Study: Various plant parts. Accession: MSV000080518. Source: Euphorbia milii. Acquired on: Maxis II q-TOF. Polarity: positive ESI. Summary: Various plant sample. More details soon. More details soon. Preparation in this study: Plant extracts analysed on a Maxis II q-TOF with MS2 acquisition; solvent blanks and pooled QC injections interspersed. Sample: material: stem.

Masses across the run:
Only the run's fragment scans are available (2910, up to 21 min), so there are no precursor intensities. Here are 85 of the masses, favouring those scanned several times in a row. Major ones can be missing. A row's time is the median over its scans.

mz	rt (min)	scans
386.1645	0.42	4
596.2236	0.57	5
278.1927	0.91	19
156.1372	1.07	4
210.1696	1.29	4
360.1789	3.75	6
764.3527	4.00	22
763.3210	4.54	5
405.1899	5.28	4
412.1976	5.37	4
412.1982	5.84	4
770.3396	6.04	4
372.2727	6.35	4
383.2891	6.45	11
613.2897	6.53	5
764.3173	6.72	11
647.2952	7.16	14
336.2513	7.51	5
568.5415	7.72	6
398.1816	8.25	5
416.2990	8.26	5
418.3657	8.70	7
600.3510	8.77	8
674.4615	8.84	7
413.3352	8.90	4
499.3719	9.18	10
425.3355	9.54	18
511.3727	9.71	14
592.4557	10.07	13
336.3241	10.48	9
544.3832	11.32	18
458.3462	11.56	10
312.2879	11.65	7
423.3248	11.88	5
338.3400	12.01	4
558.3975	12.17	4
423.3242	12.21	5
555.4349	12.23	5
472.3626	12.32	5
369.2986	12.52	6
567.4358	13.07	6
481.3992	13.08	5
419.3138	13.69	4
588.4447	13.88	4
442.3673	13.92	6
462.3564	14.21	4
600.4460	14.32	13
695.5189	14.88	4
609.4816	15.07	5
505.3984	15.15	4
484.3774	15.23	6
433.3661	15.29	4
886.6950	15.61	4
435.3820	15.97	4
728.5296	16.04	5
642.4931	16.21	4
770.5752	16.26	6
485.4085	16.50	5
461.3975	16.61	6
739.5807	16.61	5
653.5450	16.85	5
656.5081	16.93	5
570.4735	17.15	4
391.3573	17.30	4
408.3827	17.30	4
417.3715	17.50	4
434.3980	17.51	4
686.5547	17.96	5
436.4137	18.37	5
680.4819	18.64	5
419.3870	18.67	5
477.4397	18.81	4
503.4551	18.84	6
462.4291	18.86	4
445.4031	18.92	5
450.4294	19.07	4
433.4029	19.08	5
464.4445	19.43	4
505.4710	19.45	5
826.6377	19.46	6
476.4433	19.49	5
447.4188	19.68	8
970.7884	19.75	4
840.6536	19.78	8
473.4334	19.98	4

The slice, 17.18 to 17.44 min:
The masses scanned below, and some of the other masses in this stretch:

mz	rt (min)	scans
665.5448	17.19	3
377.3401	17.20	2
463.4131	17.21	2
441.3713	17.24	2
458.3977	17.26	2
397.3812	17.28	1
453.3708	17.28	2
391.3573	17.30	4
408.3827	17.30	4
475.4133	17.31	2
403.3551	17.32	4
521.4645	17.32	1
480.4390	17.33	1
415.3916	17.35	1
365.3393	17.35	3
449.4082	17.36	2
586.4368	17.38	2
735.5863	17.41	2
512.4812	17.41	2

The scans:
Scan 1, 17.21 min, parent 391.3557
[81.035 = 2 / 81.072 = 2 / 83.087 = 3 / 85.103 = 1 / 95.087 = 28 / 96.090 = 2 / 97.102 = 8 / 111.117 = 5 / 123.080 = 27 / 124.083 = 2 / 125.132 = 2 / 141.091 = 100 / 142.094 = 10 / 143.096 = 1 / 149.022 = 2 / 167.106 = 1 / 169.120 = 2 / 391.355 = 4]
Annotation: The ion is C26H47O2+. Another ion of the same compound would help confirm this.
Peaks: m/z 95.087 C7H11+ | m/z 97.102 C7H13+ | m/z 111.117 C8H15+ | m/z 123.080 C8H11O+ | m/z 141.091 C8H13O2+ | m/z 391.355 precursor

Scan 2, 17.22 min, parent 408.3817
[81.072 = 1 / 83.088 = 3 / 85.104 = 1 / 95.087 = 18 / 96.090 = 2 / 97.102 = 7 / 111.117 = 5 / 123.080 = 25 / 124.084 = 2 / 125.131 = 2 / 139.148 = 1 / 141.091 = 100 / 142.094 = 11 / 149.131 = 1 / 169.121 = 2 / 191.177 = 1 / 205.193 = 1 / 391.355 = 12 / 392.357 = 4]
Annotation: The ion is C26H50NO2+.
Peaks: m/z 95.087 C7H11+ | m/z 97.102 C7H13+ | m/z 111.117 C8H15+ | m/z 123.080 C8H11O+ | m/z 141.091 C8H13O2+ | m/z 391.355 C26H47O2+

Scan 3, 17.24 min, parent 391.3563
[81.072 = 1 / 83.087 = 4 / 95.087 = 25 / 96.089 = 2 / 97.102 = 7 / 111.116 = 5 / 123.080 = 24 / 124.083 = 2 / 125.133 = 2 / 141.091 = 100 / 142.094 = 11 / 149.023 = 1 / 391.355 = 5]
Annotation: The ion is C26H47O2+. Another ion of the same compound would help confirm this.
Peaks: m/z 95.087 C7H11+ | m/z 97.102 C7H13+ | m/z 111.116 C8H15+ | m/z 123.080 C8H11O+ | m/z 141.091 C8H13O2+ | m/z 391.355 precursor

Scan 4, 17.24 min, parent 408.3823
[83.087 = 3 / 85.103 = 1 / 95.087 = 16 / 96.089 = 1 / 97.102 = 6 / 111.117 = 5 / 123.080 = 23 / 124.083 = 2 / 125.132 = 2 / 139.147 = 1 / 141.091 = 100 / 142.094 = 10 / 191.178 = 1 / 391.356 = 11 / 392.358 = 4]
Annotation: The ion is C26H50NO2+.
Peaks: m/z 95.087 C7H11+ | m/z 97.102 C7H13+ | m/z 111.117 C8H15+ | m/z 123.080 C8H11O+ | m/z 141.091 C8H13O2+ | m/z 391.356 C26H47O2+

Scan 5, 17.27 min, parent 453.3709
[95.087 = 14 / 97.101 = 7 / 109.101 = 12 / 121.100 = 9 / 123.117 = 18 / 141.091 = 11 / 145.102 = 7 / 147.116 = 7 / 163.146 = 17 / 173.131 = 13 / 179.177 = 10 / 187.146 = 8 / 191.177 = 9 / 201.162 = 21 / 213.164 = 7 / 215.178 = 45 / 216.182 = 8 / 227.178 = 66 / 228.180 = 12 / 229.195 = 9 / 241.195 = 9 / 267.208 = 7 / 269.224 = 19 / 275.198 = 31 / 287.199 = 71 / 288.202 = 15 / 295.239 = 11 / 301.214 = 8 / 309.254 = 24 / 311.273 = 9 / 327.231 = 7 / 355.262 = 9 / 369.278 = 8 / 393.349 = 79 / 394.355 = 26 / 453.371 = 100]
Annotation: The ion is C31H49O2+.
Peaks: m/z 95.087 C7H11+ | m/z 97.101 C7H13+ | m/z 109.101 C8H13+ | m/z 121.100 C9H13+ | m/z 123.117 C9H15+ | m/z 141.091 C8H13O2+ | m/z 145.102 C11H13+ | m/z 147.116 C11H15+ | m/z 163.146 C12H19+ | m/z 173.131 C13H17+ | m/z 179.177 C13H23+ | m/z 187.146 C14H19+ | m/z 201.162 C15H21+ | m/z 213.164 C16H21+ | m/z 215.178 C16H23+ | m/z 227.178 C17H23+ | m/z 229.195 C17H25+ | m/z 241.195 C18H25+ | m/z 267.208 C20H27+ | m/z 269.224 C20H29+ | m/z 275.198 C18H27O2+ | m/z 287.199 C19H27O2+ | m/z 295.239 C22H31+ | m/z 301.214 C20H29O2+ | m/z 309.254 C23H33+ | m/z 311.273 C23H35+ | m/z 327.231 C22H31O2+ | m/z 355.262 C24H35O2+ | m/z 369.278 C25H37O2+ | m/z 393.349 C29H45+ | m/z 453.371 precursor
Possible structures for C31H48O2 [M+H]+ (probability): C=C(CCC(C)C1CCC2C3=CCC4C(C)C(OC(C)=O)CCC4(C)C3=CCC21C)C(C)C (in silico), p=7% | CC=C(CCC(C)C1CC=C2C3=C(CCC21C)C1(C)CCC(OC(C)=O)CC1CC3)C(C)C, p=3% | not listed, p=90%

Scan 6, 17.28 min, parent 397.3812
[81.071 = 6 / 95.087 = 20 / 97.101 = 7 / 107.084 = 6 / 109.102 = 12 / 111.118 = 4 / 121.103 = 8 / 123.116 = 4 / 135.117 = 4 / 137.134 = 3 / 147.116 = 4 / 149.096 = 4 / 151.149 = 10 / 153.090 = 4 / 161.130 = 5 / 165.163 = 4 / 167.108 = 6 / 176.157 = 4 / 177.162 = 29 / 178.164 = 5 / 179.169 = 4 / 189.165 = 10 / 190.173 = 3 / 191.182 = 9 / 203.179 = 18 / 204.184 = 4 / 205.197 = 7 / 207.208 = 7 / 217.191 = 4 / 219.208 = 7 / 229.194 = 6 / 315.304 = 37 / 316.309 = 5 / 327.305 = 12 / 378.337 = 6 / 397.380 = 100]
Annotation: The ion is C29H49+.
Peaks: m/z 81.071 C6H9+ | m/z 97.101 C7H13+ | m/z 107.084 C8H11+ | m/z 109.102 C8H13+ | m/z 111.118 C8H15+ | m/z 121.103 C9H13+ | m/z 123.116 C9H15+ | m/z 135.117 C10H15+ | m/z 147.116 C11H15+ | m/z 151.149 C11H19+ | m/z 165.163 C12H21+ | m/z 177.162 C13H21+ | m/z 189.165 C14H21+ | m/z 203.179 C15H23+ | m/z 205.197 C15H25+ | m/z 219.208 C16H27+ | m/z 229.194 C17H25+ | m/z 315.304 C23H39+ | m/z 327.305 C24H39+ | m/z 397.380 precursor

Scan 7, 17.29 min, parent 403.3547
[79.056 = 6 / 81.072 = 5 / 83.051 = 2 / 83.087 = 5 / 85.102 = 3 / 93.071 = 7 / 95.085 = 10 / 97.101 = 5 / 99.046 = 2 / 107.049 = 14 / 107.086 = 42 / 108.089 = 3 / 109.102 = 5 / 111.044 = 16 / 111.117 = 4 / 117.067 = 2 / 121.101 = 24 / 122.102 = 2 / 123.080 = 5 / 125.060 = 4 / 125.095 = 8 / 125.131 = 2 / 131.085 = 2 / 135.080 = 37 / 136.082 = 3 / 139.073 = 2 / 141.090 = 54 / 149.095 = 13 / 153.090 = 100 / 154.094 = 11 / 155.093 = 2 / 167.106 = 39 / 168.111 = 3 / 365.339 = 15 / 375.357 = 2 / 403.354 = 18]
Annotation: Ranked ion formulas (unconfirmed): C27H47O2+, score 0.66. If C27H47O2+: assigned ions: 365.339 C24H45O2+, 167.106 C10H15O2+, 153.090 C9H13O2+, 149.095 C10H13O+, 141.090 C8H13O2+, 135.080 C9H11O+, 125.095 C8H13O+, 125.060 C7H9O2+, 123.080 C8H11O+, 121.101 C9H13+, 111.044 C6H7O2+, 109.102 C8H13+, 107.086 C8H11+, 107.049 C7H7O+, 97.101 C7H13+, 95.085 C7H11+, 93.071 C7H9+, 83.087 C6H11+, 79.056 C6H7+.

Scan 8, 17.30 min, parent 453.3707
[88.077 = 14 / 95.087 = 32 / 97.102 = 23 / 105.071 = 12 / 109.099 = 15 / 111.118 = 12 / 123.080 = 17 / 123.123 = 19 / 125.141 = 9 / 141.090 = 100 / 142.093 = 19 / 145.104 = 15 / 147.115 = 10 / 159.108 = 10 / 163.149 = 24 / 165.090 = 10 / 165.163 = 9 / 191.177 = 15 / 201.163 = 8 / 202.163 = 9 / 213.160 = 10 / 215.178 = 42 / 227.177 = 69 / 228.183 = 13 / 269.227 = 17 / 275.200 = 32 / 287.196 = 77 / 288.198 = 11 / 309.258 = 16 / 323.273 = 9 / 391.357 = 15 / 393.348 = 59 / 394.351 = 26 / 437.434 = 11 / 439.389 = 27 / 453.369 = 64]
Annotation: The ion is C31H49O2+.
Peaks: m/z 97.102 C7H13+ | m/z 105.071 C8H9+ | m/z 109.099 C8H13+ | m/z 111.118 C8H15+ | m/z 123.080 C8H11O+ | m/z 141.090 C8H13O2+ | m/z 147.115 C11H15+ | m/z 163.149 C12H19+ | m/z 165.090 C10H13O2+ | m/z 165.163 C12H21+ | m/z 191.177 C14H23+ | m/z 201.163 C15H21+ | m/z 215.178 C16H23+ | m/z 227.177 C17H23+ | m/z 269.227 C20H29+ | m/z 275.200 C18H27O2+ | m/z 309.258 C23H33+ | m/z 323.273 C24H35+ | m/z 393.348 C29H45+ | m/z 453.369 precursor
Possible structures for C31H48O2 [M+H]+ (probability): C=C(CCC(C)C1CCC2C3=CCC4C(C)C(OC(C)=O)CCC4(C)C3=CCC21C)C(C)C (in silico), p=7% | CC=C(CCC(C)C1CC=C2C3=C(CCC21C)C1(C)CCC(OC(C)=O)CC1CC3)C(C)C, p=3% | not listed, p=90%

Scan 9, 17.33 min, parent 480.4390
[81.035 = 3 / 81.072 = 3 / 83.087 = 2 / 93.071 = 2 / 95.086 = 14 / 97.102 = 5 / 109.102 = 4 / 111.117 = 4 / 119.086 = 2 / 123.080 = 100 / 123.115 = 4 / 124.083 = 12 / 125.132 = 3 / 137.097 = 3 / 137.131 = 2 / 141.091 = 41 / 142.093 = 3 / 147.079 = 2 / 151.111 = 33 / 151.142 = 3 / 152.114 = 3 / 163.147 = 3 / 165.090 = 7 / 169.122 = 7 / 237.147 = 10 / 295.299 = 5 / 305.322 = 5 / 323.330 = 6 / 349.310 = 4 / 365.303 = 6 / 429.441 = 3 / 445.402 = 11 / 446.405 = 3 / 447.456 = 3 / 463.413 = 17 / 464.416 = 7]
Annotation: The ion is best explained as C30H58NO3+.
Peaks: m/z 95.086 C7H11+ | m/z 97.102 C7H13+ | m/z 111.117 C8H15+ | m/z 123.080 C8H11O+ | m/z 123.115 C9H15+ | m/z 141.091 C8H13O2+ | m/z 151.111 C10H15O+ | m/z 165.090 C10H13O2+ | m/z 169.122 C10H17O2+ | m/z 237.147 C14H21O3+ | m/z 295.299 C20H39O+ | m/z 305.322 C22H41+ | m/z 323.330 C22H43O+ | m/z 349.310 C23H41O2+ | m/z 365.303 C23H41O3+ | m/z 445.402 C30H53O2+ | m/z 463.413 C30H55O3+

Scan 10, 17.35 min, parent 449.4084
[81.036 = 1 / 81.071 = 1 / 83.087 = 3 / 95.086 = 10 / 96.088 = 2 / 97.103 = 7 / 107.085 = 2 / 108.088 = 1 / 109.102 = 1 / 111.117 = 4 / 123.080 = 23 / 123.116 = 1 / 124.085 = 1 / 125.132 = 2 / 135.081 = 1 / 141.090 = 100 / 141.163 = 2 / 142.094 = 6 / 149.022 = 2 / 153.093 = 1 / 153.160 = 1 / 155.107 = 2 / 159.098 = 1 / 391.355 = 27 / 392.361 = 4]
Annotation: The ion is C28H53N2O2+. Another ion of the same compound would help confirm this.
Peaks: m/z 95.086 C7H11+ | m/z 97.103 C7H13+ | m/z 111.117 C8H15+ | m/z 123.080 C8H11O+ | m/z 141.090 C8H13O2+ | m/z 391.355 C26H47O2+

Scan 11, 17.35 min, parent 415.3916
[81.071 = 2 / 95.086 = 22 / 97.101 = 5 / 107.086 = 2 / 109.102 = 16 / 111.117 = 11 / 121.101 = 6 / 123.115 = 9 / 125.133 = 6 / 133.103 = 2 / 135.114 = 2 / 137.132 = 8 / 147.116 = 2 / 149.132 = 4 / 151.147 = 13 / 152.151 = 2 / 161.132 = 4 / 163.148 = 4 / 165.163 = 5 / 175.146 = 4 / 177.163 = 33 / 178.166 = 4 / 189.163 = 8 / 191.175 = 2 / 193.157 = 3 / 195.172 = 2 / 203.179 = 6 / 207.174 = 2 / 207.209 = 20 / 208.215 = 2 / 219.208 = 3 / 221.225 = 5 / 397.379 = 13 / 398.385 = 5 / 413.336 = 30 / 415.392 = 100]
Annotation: C29H51O+; most likely C29H50O as [M+H]+. No structure assigned.
Peaks: m/z 81.071 C6H9+ | m/z 95.086 C7H11+ | m/z 97.101 C7H13+ | m/z 107.086 C8H11+ | m/z 109.102 C8H13+ | m/z 111.117 C8H15+ | m/z 121.101 C9H13+ | m/z 123.115 C9H15+ | m/z 125.133 C9H17+ | m/z 133.103 C10H13+ | m/z 137.132 C10H17+ | m/z 147.116 C11H15+ | m/z 149.132 C11H17+ | m/z 151.147 C11H19+ | m/z 161.132 C12H17+ | m/z 163.148 C12H19+ | m/z 165.163 C12H21+ | m/z 175.146 C13H19+ | m/z 177.163 C13H21+ | m/z 189.163 C14H21+ | m/z 193.157 C13H21O+ | m/z 195.172 C13H23O+ | m/z 203.179 C15H23+ | m/z 207.174 C14H23O+ | m/z 207.209 C15H27+ | m/z 219.208 C16H27+ | m/z 221.225 C16H29+ | m/z 397.379 C29H49+ | m/z 415.392 precursor

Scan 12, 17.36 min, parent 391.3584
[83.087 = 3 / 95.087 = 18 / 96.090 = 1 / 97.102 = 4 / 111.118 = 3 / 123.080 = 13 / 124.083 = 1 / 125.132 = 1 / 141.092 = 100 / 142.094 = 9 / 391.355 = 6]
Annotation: The ion is C26H47O2+. Another ion of the same compound would help confirm this.
Peaks: m/z 95.087 C7H11+ | m/z 97.102 C7H13+ | m/z 123.080 C8H11O+ | m/z 141.092 C8H13O2+ | m/z 391.355 precursor

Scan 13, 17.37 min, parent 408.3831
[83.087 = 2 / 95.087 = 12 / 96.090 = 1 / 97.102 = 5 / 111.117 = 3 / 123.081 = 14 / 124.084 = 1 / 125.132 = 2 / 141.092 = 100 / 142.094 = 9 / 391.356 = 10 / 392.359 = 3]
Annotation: The ion is C26H50NO2+.
Peaks: m/z 95.087 C7H11+ | m/z 97.102 C7H13+ | m/z 123.081 C8H11O+ | m/z 141.092 C8H13O2+ | m/z 391.356 C26H47O2+

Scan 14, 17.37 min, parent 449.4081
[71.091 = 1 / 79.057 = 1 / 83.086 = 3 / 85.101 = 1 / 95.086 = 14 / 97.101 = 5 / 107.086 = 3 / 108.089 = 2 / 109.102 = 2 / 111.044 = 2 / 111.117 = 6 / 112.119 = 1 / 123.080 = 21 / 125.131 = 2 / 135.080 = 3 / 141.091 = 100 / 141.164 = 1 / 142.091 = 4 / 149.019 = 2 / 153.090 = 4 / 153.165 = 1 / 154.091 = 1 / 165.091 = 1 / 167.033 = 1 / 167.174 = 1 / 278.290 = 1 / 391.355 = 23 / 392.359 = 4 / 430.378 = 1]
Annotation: The ion is C28H53N2O2+. Another ion of the same compound would help confirm this.
Peaks: m/z 95.086 C7H11+ | m/z 97.101 C7H13+ | m/z 111.117 C8H15+ | m/z 123.080 C8H11O+ | m/z 141.091 C8H13O2+ | m/z 153.090 C9H13O2+ | m/z 391.355 C26H47O2+

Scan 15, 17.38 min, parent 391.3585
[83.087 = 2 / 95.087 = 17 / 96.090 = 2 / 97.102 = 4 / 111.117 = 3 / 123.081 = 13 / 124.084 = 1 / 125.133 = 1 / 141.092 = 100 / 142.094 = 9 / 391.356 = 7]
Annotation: The ion is C26H47O2+. Another ion of the same compound would help confirm this.
Peaks: m/z 95.087 C7H11+ | m/z 97.102 C7H13+ | m/z 123.081 C8H11O+ | m/z 141.092 C8H13O2+ | m/z 391.356 precursor

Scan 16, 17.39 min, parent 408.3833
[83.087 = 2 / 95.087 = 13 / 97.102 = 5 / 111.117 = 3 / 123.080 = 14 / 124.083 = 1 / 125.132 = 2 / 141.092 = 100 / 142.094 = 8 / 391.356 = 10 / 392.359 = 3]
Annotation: The ion is C26H50NO2+.
Peaks: m/z 95.087 C7H11+ | m/z 97.102 C7H13+ | m/z 123.080 C8H11O+ | m/z 141.092 C8H13O2+ | m/z 391.356 C26H47O2+

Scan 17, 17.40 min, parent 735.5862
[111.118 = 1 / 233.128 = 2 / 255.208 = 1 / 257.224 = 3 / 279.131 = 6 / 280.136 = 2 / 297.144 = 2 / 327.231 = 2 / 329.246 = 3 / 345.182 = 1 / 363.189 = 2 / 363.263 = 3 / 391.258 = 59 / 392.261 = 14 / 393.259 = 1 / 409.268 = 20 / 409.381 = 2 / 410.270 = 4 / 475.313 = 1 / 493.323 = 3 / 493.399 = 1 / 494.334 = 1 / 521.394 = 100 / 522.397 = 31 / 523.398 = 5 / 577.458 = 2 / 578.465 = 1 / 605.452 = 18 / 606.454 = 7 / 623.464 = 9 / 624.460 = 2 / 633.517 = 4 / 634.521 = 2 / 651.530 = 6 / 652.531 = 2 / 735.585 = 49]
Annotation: Tentative composition C43H79N2O7+.
Peaks: m/z 391.258 C22H35N2O4+ | m/z 409.268 C22H37N2O5+ | m/z 521.394 C30H53N2O5+ | m/z 605.452 C35H61N2O6+ | m/z 623.464 C35H63N2O7+ | m/z 735.585 precursor

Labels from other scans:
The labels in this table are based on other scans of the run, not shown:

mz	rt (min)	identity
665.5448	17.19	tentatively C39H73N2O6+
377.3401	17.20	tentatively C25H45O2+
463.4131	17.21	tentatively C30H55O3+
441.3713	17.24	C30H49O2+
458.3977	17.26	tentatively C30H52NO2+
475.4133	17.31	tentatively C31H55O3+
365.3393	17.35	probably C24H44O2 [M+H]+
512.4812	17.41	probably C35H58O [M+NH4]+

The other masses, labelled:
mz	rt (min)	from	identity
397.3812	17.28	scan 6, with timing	probably [M+H-H2O]+ of the molecule that gives 415.3916 (C29H50O)
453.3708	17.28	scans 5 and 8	C31H49O2+
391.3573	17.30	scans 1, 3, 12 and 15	probably C26H47O2+
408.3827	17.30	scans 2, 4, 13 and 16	C26H50NO2+
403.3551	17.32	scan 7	not assigned
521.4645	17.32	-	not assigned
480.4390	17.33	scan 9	C30H58NO3+
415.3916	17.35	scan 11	probably C29H50O [M+H]+
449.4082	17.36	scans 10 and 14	probably C28H53N2O2+
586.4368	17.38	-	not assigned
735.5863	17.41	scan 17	tentatively C43H79N2O7+

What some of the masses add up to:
- At 17.35 min, 2 masses probably come from one molecule, C29H50O: 415.3916 [M+H]+ and 397.3812 [M+H-H2O]+.